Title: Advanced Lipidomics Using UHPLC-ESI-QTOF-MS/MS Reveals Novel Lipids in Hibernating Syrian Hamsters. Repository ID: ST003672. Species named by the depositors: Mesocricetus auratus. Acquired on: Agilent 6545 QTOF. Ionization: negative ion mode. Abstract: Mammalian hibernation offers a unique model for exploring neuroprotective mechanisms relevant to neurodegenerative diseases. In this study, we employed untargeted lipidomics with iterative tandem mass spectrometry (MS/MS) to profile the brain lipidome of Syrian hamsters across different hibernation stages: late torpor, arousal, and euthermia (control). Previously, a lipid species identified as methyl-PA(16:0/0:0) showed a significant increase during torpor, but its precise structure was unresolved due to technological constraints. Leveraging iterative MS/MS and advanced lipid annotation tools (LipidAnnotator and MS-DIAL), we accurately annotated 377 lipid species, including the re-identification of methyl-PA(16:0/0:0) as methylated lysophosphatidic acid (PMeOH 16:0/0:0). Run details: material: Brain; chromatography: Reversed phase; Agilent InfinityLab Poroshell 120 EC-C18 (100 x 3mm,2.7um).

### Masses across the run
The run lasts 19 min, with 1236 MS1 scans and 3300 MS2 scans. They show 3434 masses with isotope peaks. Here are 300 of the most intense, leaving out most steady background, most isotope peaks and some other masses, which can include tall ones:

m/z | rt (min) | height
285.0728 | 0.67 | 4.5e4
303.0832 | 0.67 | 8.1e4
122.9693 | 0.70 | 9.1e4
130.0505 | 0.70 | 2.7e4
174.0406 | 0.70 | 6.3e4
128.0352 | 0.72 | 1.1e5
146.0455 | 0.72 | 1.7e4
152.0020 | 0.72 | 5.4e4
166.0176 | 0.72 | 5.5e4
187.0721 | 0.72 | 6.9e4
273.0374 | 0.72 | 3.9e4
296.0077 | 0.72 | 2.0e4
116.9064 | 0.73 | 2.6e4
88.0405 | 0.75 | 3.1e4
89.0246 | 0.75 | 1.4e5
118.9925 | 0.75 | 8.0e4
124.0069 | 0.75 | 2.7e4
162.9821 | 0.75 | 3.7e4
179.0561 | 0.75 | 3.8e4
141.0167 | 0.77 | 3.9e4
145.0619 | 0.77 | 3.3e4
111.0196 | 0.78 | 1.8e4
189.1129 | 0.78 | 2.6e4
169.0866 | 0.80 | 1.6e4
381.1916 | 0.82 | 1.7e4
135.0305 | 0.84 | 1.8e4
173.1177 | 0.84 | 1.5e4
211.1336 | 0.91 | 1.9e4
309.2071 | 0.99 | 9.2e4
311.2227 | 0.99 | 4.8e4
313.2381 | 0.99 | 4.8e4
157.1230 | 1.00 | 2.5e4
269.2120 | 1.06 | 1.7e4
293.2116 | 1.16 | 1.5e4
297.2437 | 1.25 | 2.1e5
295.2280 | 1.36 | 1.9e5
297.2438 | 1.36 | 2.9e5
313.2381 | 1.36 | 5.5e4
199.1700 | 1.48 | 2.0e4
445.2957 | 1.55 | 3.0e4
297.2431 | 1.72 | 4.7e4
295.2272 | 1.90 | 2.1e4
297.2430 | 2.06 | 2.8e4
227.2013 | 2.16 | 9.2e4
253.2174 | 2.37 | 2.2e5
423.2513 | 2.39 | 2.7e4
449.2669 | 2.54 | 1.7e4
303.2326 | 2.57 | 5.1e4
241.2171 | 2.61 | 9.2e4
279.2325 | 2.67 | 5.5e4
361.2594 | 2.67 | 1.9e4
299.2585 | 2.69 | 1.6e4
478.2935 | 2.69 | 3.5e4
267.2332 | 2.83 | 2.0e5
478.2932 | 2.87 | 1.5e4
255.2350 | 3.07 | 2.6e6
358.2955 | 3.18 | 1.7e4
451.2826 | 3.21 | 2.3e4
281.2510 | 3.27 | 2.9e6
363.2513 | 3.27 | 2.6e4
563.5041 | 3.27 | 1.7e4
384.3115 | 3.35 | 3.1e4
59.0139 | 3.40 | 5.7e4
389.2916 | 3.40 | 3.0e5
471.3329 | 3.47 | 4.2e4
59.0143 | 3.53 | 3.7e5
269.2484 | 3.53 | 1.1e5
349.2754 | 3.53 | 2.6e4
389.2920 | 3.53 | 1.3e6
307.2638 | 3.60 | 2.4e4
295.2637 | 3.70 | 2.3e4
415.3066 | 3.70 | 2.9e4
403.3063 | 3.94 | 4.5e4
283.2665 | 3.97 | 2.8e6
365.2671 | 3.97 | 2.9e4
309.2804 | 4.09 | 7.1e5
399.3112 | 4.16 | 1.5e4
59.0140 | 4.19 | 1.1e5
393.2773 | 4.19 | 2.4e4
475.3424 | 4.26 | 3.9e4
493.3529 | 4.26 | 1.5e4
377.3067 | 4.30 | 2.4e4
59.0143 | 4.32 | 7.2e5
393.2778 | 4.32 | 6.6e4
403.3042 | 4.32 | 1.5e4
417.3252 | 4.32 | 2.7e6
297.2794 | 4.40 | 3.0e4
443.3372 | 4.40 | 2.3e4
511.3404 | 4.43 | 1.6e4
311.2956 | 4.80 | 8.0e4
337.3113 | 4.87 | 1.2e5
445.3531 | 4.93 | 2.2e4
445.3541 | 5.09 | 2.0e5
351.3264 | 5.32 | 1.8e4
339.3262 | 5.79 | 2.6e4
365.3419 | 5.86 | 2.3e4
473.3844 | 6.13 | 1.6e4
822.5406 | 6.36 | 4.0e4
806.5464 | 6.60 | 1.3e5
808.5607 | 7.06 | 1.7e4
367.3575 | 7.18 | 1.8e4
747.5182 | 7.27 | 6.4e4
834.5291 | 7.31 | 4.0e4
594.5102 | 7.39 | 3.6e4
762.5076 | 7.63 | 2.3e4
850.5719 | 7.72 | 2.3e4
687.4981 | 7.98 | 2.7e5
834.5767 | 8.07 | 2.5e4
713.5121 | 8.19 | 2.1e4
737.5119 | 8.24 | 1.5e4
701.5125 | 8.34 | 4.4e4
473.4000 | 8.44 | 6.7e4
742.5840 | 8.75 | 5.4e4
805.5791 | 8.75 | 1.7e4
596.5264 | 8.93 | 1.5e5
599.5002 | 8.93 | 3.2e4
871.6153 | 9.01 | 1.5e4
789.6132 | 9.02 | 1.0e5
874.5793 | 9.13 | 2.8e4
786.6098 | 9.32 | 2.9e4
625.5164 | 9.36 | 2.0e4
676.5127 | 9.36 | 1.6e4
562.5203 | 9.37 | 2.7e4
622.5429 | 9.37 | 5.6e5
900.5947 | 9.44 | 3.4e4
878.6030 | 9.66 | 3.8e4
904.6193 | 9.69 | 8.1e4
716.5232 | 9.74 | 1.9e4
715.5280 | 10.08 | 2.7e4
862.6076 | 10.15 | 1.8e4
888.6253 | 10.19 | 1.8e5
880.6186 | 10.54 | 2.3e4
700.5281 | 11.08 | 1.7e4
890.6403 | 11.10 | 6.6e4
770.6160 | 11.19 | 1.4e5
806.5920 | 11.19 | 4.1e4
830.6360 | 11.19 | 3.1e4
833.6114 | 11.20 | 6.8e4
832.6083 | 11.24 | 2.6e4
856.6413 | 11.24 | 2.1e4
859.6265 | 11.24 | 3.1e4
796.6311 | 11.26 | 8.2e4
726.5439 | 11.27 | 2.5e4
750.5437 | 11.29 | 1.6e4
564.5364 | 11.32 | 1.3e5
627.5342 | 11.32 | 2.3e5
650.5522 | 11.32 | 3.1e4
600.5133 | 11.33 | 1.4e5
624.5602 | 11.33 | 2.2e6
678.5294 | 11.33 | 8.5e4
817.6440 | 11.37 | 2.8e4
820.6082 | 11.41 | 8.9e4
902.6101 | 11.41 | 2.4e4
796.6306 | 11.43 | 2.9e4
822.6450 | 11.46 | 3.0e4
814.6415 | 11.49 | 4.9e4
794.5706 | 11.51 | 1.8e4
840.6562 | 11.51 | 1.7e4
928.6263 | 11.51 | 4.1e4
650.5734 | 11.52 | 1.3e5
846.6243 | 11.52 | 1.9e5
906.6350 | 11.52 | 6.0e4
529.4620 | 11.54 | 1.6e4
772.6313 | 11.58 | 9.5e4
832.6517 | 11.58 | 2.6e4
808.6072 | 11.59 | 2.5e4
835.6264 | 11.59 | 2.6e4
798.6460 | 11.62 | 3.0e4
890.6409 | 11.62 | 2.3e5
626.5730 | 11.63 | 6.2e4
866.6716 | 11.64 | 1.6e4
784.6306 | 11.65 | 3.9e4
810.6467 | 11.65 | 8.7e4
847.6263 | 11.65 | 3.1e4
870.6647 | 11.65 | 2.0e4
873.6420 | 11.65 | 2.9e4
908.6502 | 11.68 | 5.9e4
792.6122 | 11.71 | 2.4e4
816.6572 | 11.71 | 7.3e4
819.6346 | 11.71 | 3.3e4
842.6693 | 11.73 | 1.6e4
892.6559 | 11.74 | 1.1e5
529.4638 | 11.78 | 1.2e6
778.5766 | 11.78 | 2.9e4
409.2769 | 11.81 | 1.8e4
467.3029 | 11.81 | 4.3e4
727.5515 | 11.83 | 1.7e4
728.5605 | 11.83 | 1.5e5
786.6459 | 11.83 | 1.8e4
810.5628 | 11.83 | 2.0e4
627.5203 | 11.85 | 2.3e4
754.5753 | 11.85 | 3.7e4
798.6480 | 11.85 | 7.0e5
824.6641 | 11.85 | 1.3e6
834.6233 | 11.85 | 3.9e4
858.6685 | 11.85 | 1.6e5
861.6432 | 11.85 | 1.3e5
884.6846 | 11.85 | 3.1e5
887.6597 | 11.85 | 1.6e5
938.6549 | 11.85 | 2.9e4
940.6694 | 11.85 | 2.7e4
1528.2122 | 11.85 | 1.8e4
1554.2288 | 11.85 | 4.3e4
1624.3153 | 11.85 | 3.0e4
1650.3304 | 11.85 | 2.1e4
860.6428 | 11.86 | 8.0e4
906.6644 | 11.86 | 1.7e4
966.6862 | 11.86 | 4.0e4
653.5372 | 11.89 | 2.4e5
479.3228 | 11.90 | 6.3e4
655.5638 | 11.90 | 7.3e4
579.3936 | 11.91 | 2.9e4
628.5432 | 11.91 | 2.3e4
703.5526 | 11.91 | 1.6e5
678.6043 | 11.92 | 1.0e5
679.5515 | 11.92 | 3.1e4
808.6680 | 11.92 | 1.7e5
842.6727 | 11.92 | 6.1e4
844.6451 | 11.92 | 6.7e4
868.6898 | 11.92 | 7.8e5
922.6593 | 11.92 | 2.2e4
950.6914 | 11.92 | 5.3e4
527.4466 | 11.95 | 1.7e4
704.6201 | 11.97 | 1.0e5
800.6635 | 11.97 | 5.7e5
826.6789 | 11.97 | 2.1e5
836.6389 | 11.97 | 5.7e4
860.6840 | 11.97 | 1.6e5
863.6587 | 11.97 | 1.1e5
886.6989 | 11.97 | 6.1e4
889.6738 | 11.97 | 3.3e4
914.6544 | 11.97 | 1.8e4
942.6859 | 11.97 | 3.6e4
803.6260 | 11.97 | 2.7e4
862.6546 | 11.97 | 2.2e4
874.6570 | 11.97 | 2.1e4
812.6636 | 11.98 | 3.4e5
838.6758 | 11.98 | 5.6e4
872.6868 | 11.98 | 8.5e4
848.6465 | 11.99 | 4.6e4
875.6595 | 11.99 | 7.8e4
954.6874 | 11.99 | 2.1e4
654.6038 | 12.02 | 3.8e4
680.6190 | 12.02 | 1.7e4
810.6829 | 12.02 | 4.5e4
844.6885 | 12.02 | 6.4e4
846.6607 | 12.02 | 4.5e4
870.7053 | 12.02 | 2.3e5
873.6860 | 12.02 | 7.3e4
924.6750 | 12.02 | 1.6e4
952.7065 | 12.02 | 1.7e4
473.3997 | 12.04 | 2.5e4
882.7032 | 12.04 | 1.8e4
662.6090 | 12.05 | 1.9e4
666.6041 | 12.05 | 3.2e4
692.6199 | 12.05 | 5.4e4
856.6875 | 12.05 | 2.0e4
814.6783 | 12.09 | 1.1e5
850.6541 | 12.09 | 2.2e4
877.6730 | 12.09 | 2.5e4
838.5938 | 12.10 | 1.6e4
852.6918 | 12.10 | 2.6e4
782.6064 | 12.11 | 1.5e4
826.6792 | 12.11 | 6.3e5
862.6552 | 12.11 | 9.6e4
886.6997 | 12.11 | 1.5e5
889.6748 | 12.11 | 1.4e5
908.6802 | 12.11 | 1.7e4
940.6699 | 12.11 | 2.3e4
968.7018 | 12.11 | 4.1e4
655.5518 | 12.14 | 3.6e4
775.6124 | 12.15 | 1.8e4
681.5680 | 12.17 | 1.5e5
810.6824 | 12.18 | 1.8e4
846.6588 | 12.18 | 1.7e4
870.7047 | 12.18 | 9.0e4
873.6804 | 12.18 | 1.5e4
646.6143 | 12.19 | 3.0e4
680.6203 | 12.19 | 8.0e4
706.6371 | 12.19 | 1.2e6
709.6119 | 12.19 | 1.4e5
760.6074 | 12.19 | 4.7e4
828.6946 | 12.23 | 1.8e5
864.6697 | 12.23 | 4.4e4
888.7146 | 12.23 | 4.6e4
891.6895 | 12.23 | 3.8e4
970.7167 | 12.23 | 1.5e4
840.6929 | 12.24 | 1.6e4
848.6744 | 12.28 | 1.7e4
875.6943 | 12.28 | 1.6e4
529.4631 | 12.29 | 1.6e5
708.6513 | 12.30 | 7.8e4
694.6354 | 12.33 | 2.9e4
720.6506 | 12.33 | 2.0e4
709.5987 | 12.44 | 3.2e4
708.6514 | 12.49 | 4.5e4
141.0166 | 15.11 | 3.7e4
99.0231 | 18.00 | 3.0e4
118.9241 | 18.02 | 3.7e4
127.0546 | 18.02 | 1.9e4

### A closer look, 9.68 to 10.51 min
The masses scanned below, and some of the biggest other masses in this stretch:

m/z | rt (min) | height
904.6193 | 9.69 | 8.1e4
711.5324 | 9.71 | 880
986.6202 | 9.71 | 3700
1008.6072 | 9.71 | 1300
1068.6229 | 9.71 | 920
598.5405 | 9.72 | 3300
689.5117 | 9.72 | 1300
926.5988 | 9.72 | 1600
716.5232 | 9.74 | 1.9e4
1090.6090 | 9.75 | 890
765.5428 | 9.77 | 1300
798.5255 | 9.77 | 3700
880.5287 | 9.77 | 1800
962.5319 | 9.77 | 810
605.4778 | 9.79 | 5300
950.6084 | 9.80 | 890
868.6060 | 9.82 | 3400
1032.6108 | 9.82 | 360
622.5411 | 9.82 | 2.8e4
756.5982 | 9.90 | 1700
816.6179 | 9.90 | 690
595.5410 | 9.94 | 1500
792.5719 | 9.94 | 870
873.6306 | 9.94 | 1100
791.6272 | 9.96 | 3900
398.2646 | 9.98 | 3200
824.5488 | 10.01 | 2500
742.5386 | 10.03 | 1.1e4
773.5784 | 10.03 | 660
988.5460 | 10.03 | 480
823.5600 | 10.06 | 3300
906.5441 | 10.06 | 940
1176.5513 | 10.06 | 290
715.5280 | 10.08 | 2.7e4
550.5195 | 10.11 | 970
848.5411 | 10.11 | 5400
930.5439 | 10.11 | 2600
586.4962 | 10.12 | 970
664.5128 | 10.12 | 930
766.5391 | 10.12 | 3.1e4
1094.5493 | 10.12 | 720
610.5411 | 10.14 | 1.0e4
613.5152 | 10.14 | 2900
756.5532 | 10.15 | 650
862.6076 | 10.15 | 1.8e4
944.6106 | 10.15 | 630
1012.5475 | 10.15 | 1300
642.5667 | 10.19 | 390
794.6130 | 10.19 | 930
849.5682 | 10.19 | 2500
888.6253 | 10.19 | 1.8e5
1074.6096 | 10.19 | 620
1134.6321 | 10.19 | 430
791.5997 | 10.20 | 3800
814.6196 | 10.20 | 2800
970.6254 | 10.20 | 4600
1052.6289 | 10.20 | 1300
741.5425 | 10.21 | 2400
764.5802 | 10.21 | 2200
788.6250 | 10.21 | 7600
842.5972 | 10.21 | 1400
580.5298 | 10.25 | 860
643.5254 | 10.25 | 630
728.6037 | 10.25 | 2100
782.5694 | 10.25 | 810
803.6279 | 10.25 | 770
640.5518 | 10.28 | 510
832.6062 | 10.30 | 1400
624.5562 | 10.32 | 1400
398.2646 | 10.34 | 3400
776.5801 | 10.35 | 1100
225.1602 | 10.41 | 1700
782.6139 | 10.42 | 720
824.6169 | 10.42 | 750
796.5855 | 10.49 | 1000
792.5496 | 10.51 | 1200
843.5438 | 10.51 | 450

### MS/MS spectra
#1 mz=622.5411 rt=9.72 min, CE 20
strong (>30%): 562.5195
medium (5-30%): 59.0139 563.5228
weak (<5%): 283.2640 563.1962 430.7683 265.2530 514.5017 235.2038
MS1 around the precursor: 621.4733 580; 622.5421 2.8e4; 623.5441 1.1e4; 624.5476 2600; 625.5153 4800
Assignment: Ion formula C38H72NO5-; adduct and structure open. Estimated probability 0.99.
Peak formulas, by exact mass: 562.5195 C36H68NO3- (C2H4O2 lost) | 59.0139 C2H3O2-

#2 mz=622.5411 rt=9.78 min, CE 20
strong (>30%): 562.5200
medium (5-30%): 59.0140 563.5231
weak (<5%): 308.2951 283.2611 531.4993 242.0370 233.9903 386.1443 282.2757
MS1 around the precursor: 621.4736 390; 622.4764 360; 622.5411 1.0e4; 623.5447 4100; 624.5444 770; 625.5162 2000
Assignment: Ion formula C38H72NO5-; adduct and structure open. Estimated probability 0.99.
Peak formulas, by exact mass: 562.5200 C36H68NO3- (C2H4O2 lost) | 308.2951 C20H38NO- | 59.0140 C2H3O2-

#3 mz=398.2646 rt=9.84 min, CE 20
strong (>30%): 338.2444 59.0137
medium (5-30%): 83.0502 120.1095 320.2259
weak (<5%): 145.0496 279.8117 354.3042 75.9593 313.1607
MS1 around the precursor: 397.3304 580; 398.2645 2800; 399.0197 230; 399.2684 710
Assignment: Tentative composition C20H36N3O5-. Estimated probability 0.89.
Peak formulas, by exact mass: 338.2444 C18H32N3O3- (C2H4O2 lost) | 145.0496 C6H9O4- | 83.0502 C5H7O- | 59.0137 C2H3O2-

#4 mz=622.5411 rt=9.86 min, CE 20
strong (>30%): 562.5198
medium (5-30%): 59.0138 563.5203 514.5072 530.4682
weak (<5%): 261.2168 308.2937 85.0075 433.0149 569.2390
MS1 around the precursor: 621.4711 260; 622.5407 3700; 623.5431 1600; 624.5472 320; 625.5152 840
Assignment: Ion C38H72NO5-, likely [M+CH3COO]- of C36H69NO3; structure open. Estimated probability 0.95.
Peak formulas, by exact mass: 562.5198 C36H68NO3- (C2H4O2 lost) | 59.0138 C2H3O2-

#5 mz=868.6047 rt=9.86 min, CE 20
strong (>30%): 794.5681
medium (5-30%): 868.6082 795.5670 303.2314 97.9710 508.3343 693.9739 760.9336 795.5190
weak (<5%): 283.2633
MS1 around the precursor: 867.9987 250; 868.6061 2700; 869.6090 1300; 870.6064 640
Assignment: Likely the lipid PC 38:4 (C46H84NO8P, [M+CH3COO]-). Estimated probability 0.75.
Peak formulas, by exact mass: 868.6082 C48H87NO10P- precursor | 795.5190 C44H76O10P- (C4H11N lost) | 794.5681 C45H81NO8P- (C3H6O2 lost) | 303.2314 C20H31O2- | 283.2633 C18H35O2-

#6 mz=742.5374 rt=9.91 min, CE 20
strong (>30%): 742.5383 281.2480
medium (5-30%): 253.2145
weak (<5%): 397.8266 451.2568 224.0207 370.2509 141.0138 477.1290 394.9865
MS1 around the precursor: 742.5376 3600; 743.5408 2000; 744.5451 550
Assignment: Ion C41H77NO8P-, likely [M-H]- of C41H78NO8P; structure open. Estimated probability 0.96. Class: Glycerophospholipids.
Peak formulas, by exact mass: 742.5383 C41H77NO8P- precursor | 281.2480 C18H33O2-

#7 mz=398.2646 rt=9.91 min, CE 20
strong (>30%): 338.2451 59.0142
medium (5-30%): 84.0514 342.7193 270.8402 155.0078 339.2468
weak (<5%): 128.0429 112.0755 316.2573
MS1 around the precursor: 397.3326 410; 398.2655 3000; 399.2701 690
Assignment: Tentative composition C20H36N3O5-. A better scan would help confirm this. Estimated probability 0.88.
Peak formulas, by exact mass: 338.2451 C18H32N3O3- (C2H4O2 lost) | 59.0142 C2H3O2-

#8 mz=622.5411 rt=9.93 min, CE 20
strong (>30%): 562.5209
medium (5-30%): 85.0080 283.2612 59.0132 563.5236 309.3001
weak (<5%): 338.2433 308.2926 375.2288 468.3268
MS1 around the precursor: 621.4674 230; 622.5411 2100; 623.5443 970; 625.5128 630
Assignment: Precursor loses C2H4O2 to 562.5209. Small ions: 59.0132 C2H3O2-. No formula scored well. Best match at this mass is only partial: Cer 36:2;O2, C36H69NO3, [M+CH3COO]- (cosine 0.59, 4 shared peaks).

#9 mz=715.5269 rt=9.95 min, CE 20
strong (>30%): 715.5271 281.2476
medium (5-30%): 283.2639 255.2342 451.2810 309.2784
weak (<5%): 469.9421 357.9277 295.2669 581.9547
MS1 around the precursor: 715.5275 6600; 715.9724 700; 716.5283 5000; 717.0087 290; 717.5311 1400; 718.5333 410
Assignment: Ion C40H76O8P-, likely [M-H]- of C40H77O8P; structure open. A better scan would help confirm this. Estimated probability 0.89.
Chance of each structure for C40H77O8P [M-H]-: CCCCCCCCC=CCCCCCCCCCC(=O)OC(COC(=O)CCCCCCCCCCCCCCC)COP(=O)(O)OC: 0.31 | CCCCCCCCC=CCCCCCCCC(=O)OC(COC(=O)CCCCCCCCCCCCCCCCC)COP(=O)(O)OC: 0.04 | not listed: 0.65
Peak formulas, by exact mass: 715.5271 C40H76O8P- precursor | 451.2810 C22H44O7P- | 309.2784 C20H37O2- | 283.2639 C18H35O2- | 281.2476 C18H33O2-

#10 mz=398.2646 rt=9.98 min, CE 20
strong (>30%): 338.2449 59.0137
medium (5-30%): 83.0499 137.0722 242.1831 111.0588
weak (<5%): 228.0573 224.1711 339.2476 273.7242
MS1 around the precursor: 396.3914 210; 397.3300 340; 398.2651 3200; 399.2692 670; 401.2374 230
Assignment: Small ions: 137.0722 C7H9N2O-, 83.0499 C5H7O-, 59.0137 C2H3O2-. Candidate ion formulas, none certain: C20H36N3O5-, score 0.46. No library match.

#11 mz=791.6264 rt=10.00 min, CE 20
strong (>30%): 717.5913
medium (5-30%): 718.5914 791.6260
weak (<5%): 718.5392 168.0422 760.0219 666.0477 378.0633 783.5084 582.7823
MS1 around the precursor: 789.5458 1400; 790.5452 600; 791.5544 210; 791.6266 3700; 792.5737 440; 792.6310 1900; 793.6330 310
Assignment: [M+CH3COO]- of SM 36:0;O2, C41H85N2O6P. Estimated probability 0.92.
Peak formulas, by exact mass: 791.6260 C43H88N2O8P- precursor | 718.5392 C39H77NO8P- (C4H11N lost) | 717.5913 C40H82N2O6P- (C3H6O2 lost)

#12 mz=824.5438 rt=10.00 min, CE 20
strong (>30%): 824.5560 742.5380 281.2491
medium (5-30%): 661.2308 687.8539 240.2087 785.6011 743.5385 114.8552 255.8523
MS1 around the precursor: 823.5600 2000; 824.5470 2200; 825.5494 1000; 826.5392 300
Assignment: Tentative composition C45H79NO10P-. Estimated probability 0.84.
Peak formulas, by exact mass: 742.5380 C41H77NO8P- (C4H2O2 lost) | 281.2491 C18H33O2-

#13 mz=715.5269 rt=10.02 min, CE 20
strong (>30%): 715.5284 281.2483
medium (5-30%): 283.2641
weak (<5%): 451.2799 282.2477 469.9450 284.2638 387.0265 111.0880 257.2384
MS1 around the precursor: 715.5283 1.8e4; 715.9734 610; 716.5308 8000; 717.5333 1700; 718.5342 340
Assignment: Ion C40H76O8P-, likely [M-H]- of C40H77O8P; structure open. Estimated probability 0.99.
Chance of each structure for C40H77O8P [M-H]-: CCCCCCCCC=CCCCCCCCC(=O)OCC(COP(=O)(O)OC)OC(=O)CCCCCCCCCCCCCCCCC (in silico): 0.10 | CCCCCCCCC=CCCCCCCCCCC(=O)OC(COC(=O)CCCCCCCCCCCCCCC)COP(=O)(O)OC: 0.03 | not listed: 0.87
Peak formulas, by exact mass: 715.5284 C40H76O8P- precursor | 283.2641 C18H35O2- | 281.2483 C18H33O2-

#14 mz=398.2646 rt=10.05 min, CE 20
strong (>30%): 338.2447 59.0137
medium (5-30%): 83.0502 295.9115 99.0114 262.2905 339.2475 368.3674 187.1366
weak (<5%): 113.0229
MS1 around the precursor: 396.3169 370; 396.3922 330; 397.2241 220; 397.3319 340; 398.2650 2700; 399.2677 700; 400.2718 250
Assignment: Tentative composition C20H36N3O5-. A better scan would help confirm this. Estimated probability 0.88.
Peak formulas, by exact mass: 338.2447 C18H32N3O3- (C2H4O2 lost) | 83.0502 C5H7O- | 59.0137 C2H3O2-

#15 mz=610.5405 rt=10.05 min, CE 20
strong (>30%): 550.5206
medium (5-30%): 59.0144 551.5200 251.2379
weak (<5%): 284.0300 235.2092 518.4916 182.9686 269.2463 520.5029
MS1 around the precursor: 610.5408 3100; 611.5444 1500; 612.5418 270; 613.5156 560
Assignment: Precursor loses C2H4O2 to 550.5206. Candidate ion formulas, none certain: C37H72NO5-, score 0.91. The first would be C35H69NO3 as [M+CH3COO]-. Assuming C37H72NO5-: fragments: 550.5206 C35H68NO3-, 251.2379 C17H31O-, 59.0144 C2H3O2-. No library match.

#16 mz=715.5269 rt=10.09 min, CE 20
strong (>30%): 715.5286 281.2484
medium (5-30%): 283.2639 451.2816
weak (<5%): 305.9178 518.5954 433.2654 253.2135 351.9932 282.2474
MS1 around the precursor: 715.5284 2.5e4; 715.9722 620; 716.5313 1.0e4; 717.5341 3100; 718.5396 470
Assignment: Ion C40H76O8P-, likely [M-H]- of C40H77O8P; structure open. Estimated probability 0.98. Class: Glycerophospholipids.
Chance of each structure for C40H77O8P [M-H]-: CCCCCCCCC=CCCCCCCCC(=O)OCC(COP(=O)(O)OC)OC(=O)CCCCCCCCCCCCCCCCC (in silico): 0.10 | CCCCCCCCC=CCCCCCCCCCC(=O)OC(COC(=O)CCCCCCCCCCCCCCC)COP(=O)(O)OC: 0.03 | not listed: 0.87
Peak formulas, by exact mass: 715.5286 C40H76O8P- precursor | 451.2816 C22H44O7P- | 283.2639 C18H35O2- | 281.2484 C18H33O2-

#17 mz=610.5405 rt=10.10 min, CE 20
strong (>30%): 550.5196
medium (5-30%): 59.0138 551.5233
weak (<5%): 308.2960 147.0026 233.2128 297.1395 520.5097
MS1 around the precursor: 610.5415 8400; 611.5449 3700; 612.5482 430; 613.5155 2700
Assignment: Ion formula C37H72NO5-; adduct and structure open. Estimated probability 1.00.
Peak formulas, by exact mass: 550.5196 C35H68NO3- (C2H4O2 lost) | 59.0138 C2H3O2-

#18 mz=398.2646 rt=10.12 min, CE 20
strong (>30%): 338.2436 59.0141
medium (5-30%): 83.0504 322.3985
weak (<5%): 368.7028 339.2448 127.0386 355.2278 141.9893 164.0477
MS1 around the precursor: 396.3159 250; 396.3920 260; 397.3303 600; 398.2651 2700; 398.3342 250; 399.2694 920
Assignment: Tentative composition C20H36N3O5-. Estimated probability 0.89.
Peak formulas, by exact mass: 338.2436 C18H32N3O3- (C2H4O2 lost) | 83.0504 C5H7O- | 59.0141 C2H3O2-

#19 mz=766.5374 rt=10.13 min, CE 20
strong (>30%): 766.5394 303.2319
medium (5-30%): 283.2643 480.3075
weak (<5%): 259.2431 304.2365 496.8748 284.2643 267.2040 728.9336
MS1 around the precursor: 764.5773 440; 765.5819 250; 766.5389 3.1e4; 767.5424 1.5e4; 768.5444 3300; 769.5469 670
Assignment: Ion C43H77NO8P-, likely [M-H]- of C43H78NO8P; structure open. Estimated probability 0.96.
Peak formulas, by exact mass: 766.5394 C43H77NO8P- precursor | 480.3075 C23H47NO7P- | 303.2319 C20H31O2- | 283.2643 C18H35O2- | 259.2431 C19H31-

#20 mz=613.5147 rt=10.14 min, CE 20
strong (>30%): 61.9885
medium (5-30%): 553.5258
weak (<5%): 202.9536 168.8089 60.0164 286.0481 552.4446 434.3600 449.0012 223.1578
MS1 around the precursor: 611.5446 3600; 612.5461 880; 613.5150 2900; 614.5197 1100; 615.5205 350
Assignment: Appears at about the same time as scan 17, and together they fit one molecule, C35H69NO3, as [M+CH3COO]- there and [M+NO3]- here. Without that clue: Candidate ion formulas, none certain: C35H69N2O6-, score 0.20. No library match.

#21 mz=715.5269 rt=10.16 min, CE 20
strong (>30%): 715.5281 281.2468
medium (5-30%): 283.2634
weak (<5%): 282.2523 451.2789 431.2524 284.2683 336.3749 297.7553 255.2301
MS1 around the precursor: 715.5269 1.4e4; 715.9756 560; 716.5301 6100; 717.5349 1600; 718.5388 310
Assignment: Ion C40H76O8P-, likely [M-H]- of C40H77O8P; structure open. A better scan would help confirm this. Estimated probability 0.91.
Chance of each structure for C40H77O8P [M-H]-: CCCCCCCCC=CCCCCCCCCCC(=O)OC(COC(=O)CCCCCCCCCCCCCCC)COP(=O)(O)OC: 0.14 | CCCCCCCCC=CCCCCCCCC(=O)OC(COC(=O)CCCCCCCCCCCCCCC)COP(=O)(O)OCCC: 0.10 | CCCCCCCCC=CCCCCCCCC(=O)OC(COC(=O)CCCCCCCCCCCCCCCCC)COP(=O)(O)OC: 0.07 | CCCCCCCCC=CCCCCCCCC(=O)OC(COC(=O)CCCCCCCCCCCCCCCC)COP(=O)(O)OCC: 0.05 | not listed: 0.64
Peak formulas, by exact mass: 715.5281 C40H76O8P- precursor | 283.2634 C18H35O2- | 281.2468 C18H33O2-

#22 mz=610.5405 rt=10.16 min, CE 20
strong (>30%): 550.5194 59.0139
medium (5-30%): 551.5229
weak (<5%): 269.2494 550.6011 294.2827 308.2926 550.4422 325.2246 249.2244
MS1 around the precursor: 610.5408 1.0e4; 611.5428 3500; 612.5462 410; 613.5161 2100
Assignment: Precursor loses C2H4O2 to 550.5194. Candidate ion formulas, none certain: C37H72NO5-, score 0.84. The first would be C35H69NO3 as [M+CH3COO]-. Assuming C37H72NO5-: fragments: 550.5194 C35H68NO3-, 59.0139 C2H3O2-. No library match.

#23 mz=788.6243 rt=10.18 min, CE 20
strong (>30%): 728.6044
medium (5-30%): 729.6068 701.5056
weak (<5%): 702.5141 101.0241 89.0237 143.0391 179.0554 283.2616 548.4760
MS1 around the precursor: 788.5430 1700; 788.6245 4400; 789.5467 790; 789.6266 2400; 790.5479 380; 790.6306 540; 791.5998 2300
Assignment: Likely the lipid HexCer 36:0;O2 (C42H83NO8, [M+CH3COO]-). Estimated probability 0.89.
Peak formulas, by exact mass: 728.6044 C42H82NO8- (C2H4O2 lost) | 702.5141 C38H72NO10- (C6H14 lost) | 101.0241 C4H5O3- | 89.0237 C3H5O3-

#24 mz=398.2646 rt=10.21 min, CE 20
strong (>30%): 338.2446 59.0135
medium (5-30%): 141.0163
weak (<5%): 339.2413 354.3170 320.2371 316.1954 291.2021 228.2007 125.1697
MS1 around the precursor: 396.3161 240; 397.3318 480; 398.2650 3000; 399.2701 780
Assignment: Precursor loses C2H4O2 to 338.2446. Small ions: 59.0135 C2H3O2-. Candidate ion formulas, none certain: C20H36N3O5-, score 0.23. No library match.

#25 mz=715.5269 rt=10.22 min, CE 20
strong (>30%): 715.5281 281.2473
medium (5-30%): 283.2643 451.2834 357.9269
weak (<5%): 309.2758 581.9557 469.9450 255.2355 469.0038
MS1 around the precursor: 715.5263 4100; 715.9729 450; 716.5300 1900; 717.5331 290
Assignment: Ion C40H76O8P-, likely [M-H]- of C40H77O8P; structure open. Estimated probability 0.97.
Chance of each structure for C40H77O8P [M-H]-: CCCCCCCCC=CCCCCCCCCCC(=O)OC(COC(=O)CCCCCCCCCCCCCCC)COP(=O)(O)OC: 0.16 | CCCCCCCCC=CCCCCCCCC(=O)OC(COC(=O)CCCCCCCCCCCCCCC)COP(=O)(O)OCCC: 0.11 | CCCCCCCCC=CCCCCCCCC(=O)OC(COC(=O)CCCCCCCCCCCCCCCCC)COP(=O)(O)OC: 0.07 | CCCCCCCCC=CCCCCCCCC(=O)OC(COC(=O)CCCCCCCCCCCCCCCC)COP(=O)(O)OCC: 0.05 | not listed: 0.61
Peak formulas, by exact mass: 715.5281 C40H76O8P- precursor | 451.2834 C22H44O7P- | 283.2643 C18H35O2- | 281.2473 C18H33O2-

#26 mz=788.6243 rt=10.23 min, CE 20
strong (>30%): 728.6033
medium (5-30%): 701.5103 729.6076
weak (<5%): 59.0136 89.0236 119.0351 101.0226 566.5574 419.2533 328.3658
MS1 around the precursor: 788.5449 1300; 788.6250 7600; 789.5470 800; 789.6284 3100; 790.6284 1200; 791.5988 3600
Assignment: [M+CH3COO]- of HexCer 36:0;O2, C42H83NO8. Estimated probability 0.90.
Peak formulas, by exact mass: 728.6033 C42H82NO8- (C2H4O2 lost) | 89.0236 C3H5O3- | 59.0136 C2H3O2-

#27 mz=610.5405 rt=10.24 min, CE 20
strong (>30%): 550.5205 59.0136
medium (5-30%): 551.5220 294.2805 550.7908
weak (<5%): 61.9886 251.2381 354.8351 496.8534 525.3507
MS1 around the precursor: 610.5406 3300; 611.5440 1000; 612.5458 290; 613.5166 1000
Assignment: Ion formula C37H72NO5-; adduct and structure open. Estimated probability 1.00.
Peak formulas, by exact mass: 550.5205 C35H68NO3- (C2H4O2 lost) | 294.2805 C19H36NO- | 59.0136 C2H3O2-

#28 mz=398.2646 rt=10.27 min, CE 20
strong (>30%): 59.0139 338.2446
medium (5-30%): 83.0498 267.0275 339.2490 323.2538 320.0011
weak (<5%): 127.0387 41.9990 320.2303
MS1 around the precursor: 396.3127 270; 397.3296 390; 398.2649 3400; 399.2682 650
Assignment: Tentative composition C20H36N3O5-. Estimated probability 0.89.
Peak formulas, by exact mass: 338.2446 C18H32N3O3- (C2H4O2 lost) | 83.0498 C5H7O- | 59.0139 C2H3O2- | 41.9990 CNO-

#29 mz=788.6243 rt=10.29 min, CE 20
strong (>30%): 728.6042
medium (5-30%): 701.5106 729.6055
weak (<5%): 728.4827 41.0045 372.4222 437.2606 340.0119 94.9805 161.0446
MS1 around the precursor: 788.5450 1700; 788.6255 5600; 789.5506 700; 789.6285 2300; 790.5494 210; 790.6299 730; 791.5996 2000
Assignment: Ion formula C44H86NO10-; adduct and structure open. A better scan would help confirm this. Estimated probability 0.92.
Peak formulas, by exact mass: 728.6042 C42H82NO8- (C2H4O2 lost)

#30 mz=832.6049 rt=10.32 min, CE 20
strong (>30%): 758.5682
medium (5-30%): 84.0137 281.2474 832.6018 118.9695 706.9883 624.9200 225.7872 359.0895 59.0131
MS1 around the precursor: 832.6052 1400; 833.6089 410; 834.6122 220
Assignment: A weak lead: PC 36:1, C44H86NO8P, [M+HCOO]-. Estimated probability 0.65.
Peak formulas, by exact mass: 832.6018 C45H87NO10P- precursor | 758.5682 C42H81NO8P- (C3H6O2 lost) | 359.0895 C15H20O8P- | 281.2474 C18H33O2- | 59.0131 C2H3O2-

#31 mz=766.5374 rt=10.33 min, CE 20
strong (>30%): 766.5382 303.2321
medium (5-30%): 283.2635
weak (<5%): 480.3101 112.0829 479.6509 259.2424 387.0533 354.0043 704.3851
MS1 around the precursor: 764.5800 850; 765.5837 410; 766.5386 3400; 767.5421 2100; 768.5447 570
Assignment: Likely the lipid PE 38:4 (C43H78NO8P, [M-H]-). Estimated probability 0.87.
Peak formulas, by exact mass: 766.5382 C43H77NO8P- precursor | 480.3101 C23H47NO7P- | 303.2321 C20H31O2- | 283.2635 C18H35O2- | 259.2424 C19H31-

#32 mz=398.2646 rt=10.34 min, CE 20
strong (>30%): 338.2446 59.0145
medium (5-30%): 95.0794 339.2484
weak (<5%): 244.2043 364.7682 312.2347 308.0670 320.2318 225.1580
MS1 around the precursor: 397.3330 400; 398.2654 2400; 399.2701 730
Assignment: Precursor loses C2H4O2 to 338.2446. Small ions: 59.0145 C2H3O2-. Candidate ion formulas, none certain: C20H36N3O5-, score 0.24. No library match.

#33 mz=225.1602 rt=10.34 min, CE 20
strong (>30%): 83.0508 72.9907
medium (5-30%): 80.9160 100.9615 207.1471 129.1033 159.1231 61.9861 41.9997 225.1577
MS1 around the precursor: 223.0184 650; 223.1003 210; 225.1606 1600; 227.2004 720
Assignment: Tentative composition C12H21N2O2-.

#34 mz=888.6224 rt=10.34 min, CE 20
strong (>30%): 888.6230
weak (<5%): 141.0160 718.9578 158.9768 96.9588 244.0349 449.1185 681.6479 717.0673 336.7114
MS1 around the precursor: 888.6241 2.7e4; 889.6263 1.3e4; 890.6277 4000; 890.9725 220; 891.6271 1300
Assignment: Tentative composition C48H90NO11S-.

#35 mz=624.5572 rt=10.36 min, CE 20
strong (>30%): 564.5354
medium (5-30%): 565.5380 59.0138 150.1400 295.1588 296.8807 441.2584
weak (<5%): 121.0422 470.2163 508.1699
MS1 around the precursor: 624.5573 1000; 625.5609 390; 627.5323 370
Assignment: Likely the lipid Cer 36:1;O2 (C36H71NO3, [M+CH3COO]-). Estimated probability 0.75.
Peak formulas, by exact mass: 564.5354 C36H70NO3- (C2H4O2 lost) | 59.0138 C2H3O2-

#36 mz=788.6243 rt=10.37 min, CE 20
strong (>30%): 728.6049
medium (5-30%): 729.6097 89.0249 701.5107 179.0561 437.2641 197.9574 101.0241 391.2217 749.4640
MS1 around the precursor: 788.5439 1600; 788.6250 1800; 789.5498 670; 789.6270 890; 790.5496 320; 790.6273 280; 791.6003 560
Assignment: Ion formula C44H86NO10-; adduct and structure open. Estimated probability 0.94.
Peak formulas, by exact mass: 728.6049 C42H82NO8- (C2H4O2 lost) | 179.0561 C6H11O6- | 101.0241 C4H5O3- | 89.0249 C3H5O3-

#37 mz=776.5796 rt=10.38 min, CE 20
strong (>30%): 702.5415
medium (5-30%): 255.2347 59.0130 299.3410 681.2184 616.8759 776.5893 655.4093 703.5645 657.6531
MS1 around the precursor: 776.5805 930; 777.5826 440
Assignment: A weak lead: PE O-36:1, C41H82NO7P, [M+HCOO]-. Estimated probability 0.55.
Peak formulas, by exact mass: 703.5645 C40H80O7P- (C2H3NO2 lost) | 702.5415 C39H77NO7P- (C3H6O2 lost) | 59.0130 C2H3O2-

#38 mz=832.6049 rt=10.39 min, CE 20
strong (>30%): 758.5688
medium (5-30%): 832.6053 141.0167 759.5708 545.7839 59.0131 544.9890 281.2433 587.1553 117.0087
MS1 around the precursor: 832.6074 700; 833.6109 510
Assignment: Tentative composition C45H87NO10P-. Estimated probability 0.81.
Peak formulas, by exact mass: 832.6053 C45H87NO10P- precursor | 758.5688 C42H81NO8P- (C3H6O2 lost) | 59.0131 C2H3O2-

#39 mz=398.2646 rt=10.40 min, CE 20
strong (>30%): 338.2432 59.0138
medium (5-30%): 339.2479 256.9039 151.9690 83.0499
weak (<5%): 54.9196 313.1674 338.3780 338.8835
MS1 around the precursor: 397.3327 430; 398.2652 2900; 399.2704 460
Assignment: Precursor loses C2H4O2 to 338.2432. Small ions: 83.0499 C5H7O-, 59.0138 C2H3O2-. Candidate ion formulas, none certain: C20H36N3O5-, score 0.39. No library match.

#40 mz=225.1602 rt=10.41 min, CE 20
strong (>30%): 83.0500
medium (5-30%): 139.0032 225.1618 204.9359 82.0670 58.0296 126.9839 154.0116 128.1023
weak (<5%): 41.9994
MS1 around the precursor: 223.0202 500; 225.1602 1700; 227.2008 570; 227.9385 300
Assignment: Ion C12H21N2O2-, likely [M-H]- of C12H22N2O2; structure open. Estimated probability 0.76.
Chance of each structure for C12H22N2O2 [M-H]-: 1,8-diazacyclotetradeca-7,14-diene-7,14-diol, OC1=NCCCCCC(O)=NCCCCC1: 0.12 | not listed: 0.88
Peak formulas, by exact mass: 225.1618 C12H21N2O2- precursor | 83.0500 C5H7O- | 82.0670 C5H8N- | 58.0296 C2H4NO- | 41.9994 CNO-

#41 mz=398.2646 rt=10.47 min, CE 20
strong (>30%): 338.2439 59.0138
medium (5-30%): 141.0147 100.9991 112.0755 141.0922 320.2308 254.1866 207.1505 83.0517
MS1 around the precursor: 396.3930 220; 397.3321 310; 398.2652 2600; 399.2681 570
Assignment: Tentative composition C20H36N3O5-. A better scan would help confirm this. Estimated probability 0.88.
Peak formulas, by exact mass: 338.2439 C18H32N3O3- (C2H4O2 lost) | 254.1866 C13H24N3O2- | 207.1505 C12H19N2O- | 141.0922 C8H13O2- | 100.9991 C2HN2O3- | 59.0138 C2H3O2-

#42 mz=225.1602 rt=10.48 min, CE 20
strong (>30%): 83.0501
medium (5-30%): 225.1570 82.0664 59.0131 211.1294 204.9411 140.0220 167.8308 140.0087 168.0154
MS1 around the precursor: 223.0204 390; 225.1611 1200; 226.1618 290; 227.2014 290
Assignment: Ion C12H21N2O2-, likely [M-H]- of C12H22N2O2; structure open. Estimated probability 0.87.
Peak formulas, by exact mass: 83.0501 C5H7O- | 82.0664 C5H8N- | 59.0131 C2H3O2-

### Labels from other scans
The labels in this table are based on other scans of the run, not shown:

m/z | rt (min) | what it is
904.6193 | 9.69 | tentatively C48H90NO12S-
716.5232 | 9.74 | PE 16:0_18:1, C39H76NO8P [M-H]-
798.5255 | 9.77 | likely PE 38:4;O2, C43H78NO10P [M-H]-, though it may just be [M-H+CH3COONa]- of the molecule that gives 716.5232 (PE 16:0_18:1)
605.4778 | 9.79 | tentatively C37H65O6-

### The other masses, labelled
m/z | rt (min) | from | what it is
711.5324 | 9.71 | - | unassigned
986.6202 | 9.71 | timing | probably [M-H+CH3COONa]- of the molecule that gives 904.6193 (tentatively C48H91NO12S)
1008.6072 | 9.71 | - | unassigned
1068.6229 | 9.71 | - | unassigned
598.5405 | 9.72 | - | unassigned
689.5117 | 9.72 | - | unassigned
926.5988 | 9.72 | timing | probably [M+Na-2H]- of the molecule that gives 904.6193 (tentatively C48H91NO12S)
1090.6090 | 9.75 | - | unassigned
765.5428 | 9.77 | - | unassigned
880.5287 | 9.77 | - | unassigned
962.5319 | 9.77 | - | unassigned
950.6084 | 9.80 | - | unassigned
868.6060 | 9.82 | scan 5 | likely PC 38:4, C46H84NO8P [M+CH3COO]-
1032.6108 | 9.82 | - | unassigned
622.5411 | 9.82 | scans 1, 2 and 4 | probably C36H69NO3 [M+CH3COO]-
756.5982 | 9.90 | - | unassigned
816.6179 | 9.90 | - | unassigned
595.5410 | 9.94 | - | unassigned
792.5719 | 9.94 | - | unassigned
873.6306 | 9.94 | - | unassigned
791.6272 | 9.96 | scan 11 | SM 36:0;O2, C41H85N2O6P [M+CH3COO]-
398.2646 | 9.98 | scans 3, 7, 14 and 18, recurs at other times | tentatively C20H36N3O5- (perhaps background, or a peak's tail)
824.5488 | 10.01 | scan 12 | tentatively C45H79NO10P-
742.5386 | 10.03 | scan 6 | probably C41H78NO8P [M-H]-
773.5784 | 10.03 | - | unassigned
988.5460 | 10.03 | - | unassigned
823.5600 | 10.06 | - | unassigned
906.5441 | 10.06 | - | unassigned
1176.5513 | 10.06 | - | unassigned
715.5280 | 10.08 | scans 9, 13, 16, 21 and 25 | probably C40H77O8P [M-H]-
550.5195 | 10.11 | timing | probably [M-H]- of the molecule that gives 610.5411 (C35H69NO3)
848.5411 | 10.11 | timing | probably [M-H+CH3COONa]- of the molecule that gives 766.5391 (likely PE 38:4)
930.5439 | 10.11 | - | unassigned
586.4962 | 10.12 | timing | probably [M+Cl]- of the molecule that gives 610.5411 (C35H69NO3)
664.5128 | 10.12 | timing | probably [M+CF3COO]- of the molecule that gives 610.5411 (C35H69NO3)
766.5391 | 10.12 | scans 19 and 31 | likely PE 38:4, C43H78NO8P [M-H]-
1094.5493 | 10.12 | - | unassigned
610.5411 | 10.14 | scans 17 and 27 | C37H72NO5-, which with 550.5195, 586.4962, 613.5152 and 664.5128 fits [M+CH3COO]- of C35H69NO3
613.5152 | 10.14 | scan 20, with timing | probably [M+NO3]- of the molecule that gives 610.5411 (C35H69NO3)
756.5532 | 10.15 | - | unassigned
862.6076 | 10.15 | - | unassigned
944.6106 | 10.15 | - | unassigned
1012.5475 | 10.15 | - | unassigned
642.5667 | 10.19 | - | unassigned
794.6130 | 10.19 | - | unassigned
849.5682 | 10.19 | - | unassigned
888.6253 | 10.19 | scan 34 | tentatively C48H90NO11S-
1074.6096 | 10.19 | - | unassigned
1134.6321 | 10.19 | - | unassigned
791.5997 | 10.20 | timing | probably [M+NO3]- of the molecule that gives 788.6250 (likely HexCer 36:0;O2)
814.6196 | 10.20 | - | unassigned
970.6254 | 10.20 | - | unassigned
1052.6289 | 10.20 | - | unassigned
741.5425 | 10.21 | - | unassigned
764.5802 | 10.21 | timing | probably [M+Cl]- of the molecule that gives 788.6250 (likely HexCer 36:0;O2)
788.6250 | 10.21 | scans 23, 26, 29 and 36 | likely HexCer 36:0;O2, C42H83NO8 [M+CH3COO]-
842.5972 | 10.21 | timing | probably [M+CF3COO]- of the molecule that gives 788.6250 (likely HexCer 36:0;O2)
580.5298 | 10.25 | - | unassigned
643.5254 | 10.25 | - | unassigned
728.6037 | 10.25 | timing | probably [M-H]- of the molecule that gives 788.6250 (likely HexCer 36:0;O2)
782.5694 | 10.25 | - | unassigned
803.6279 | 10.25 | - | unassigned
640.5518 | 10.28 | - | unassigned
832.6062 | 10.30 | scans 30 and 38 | tentatively PC 36:1, C44H86NO8P [M+HCOO]-
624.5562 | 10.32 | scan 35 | likely Cer 36:1;O2, C36H71NO3 [M+CH3COO]-
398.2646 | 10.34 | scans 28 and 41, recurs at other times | tentatively C20H36N3O5- (perhaps background, or a peak's tail)
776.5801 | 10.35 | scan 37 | tentatively PE O-36:1, C41H82NO7P [M+HCOO]-
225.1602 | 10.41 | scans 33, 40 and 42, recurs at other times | probably C12H22N2O2 [M-H]- (perhaps background, or a peak's tail)
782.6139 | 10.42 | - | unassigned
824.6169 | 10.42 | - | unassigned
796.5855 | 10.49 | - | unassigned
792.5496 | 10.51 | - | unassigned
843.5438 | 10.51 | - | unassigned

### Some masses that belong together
- At 9.69 min, 3 masses probably come from one molecule, C48H91NO12S: 904.6193 [M-H]-, 926.5988 [M+Na-2H]- and 986.6202 [M-H+CH3COONa]-.
- At 10.12 min, 2 masses probably come from one molecule, likely PE 38:4 (C43H78NO8P): 766.5391 [M-H]- and 848.5411 [M-H+CH3COONa]-.
- At 10.14 min, 5 masses probably come from one molecule, C35H69NO3: 610.5411 [M+CH3COO]-, 550.5195 [M-H]-, 586.4962 [M+Cl]-, 613.5152 [M+NO3]- and 664.5128 [M+CF3COO]-.
- At 10.21 min, 5 masses probably come from one molecule, likely HexCer 36:0;O2 (C42H83NO8): 788.6250 [M+CH3COO]-, 728.6037 [M-H]-, 764.5802 [M+Cl]-, 791.5997 [M+NO3]- and 842.5972 [M+CF3COO]-.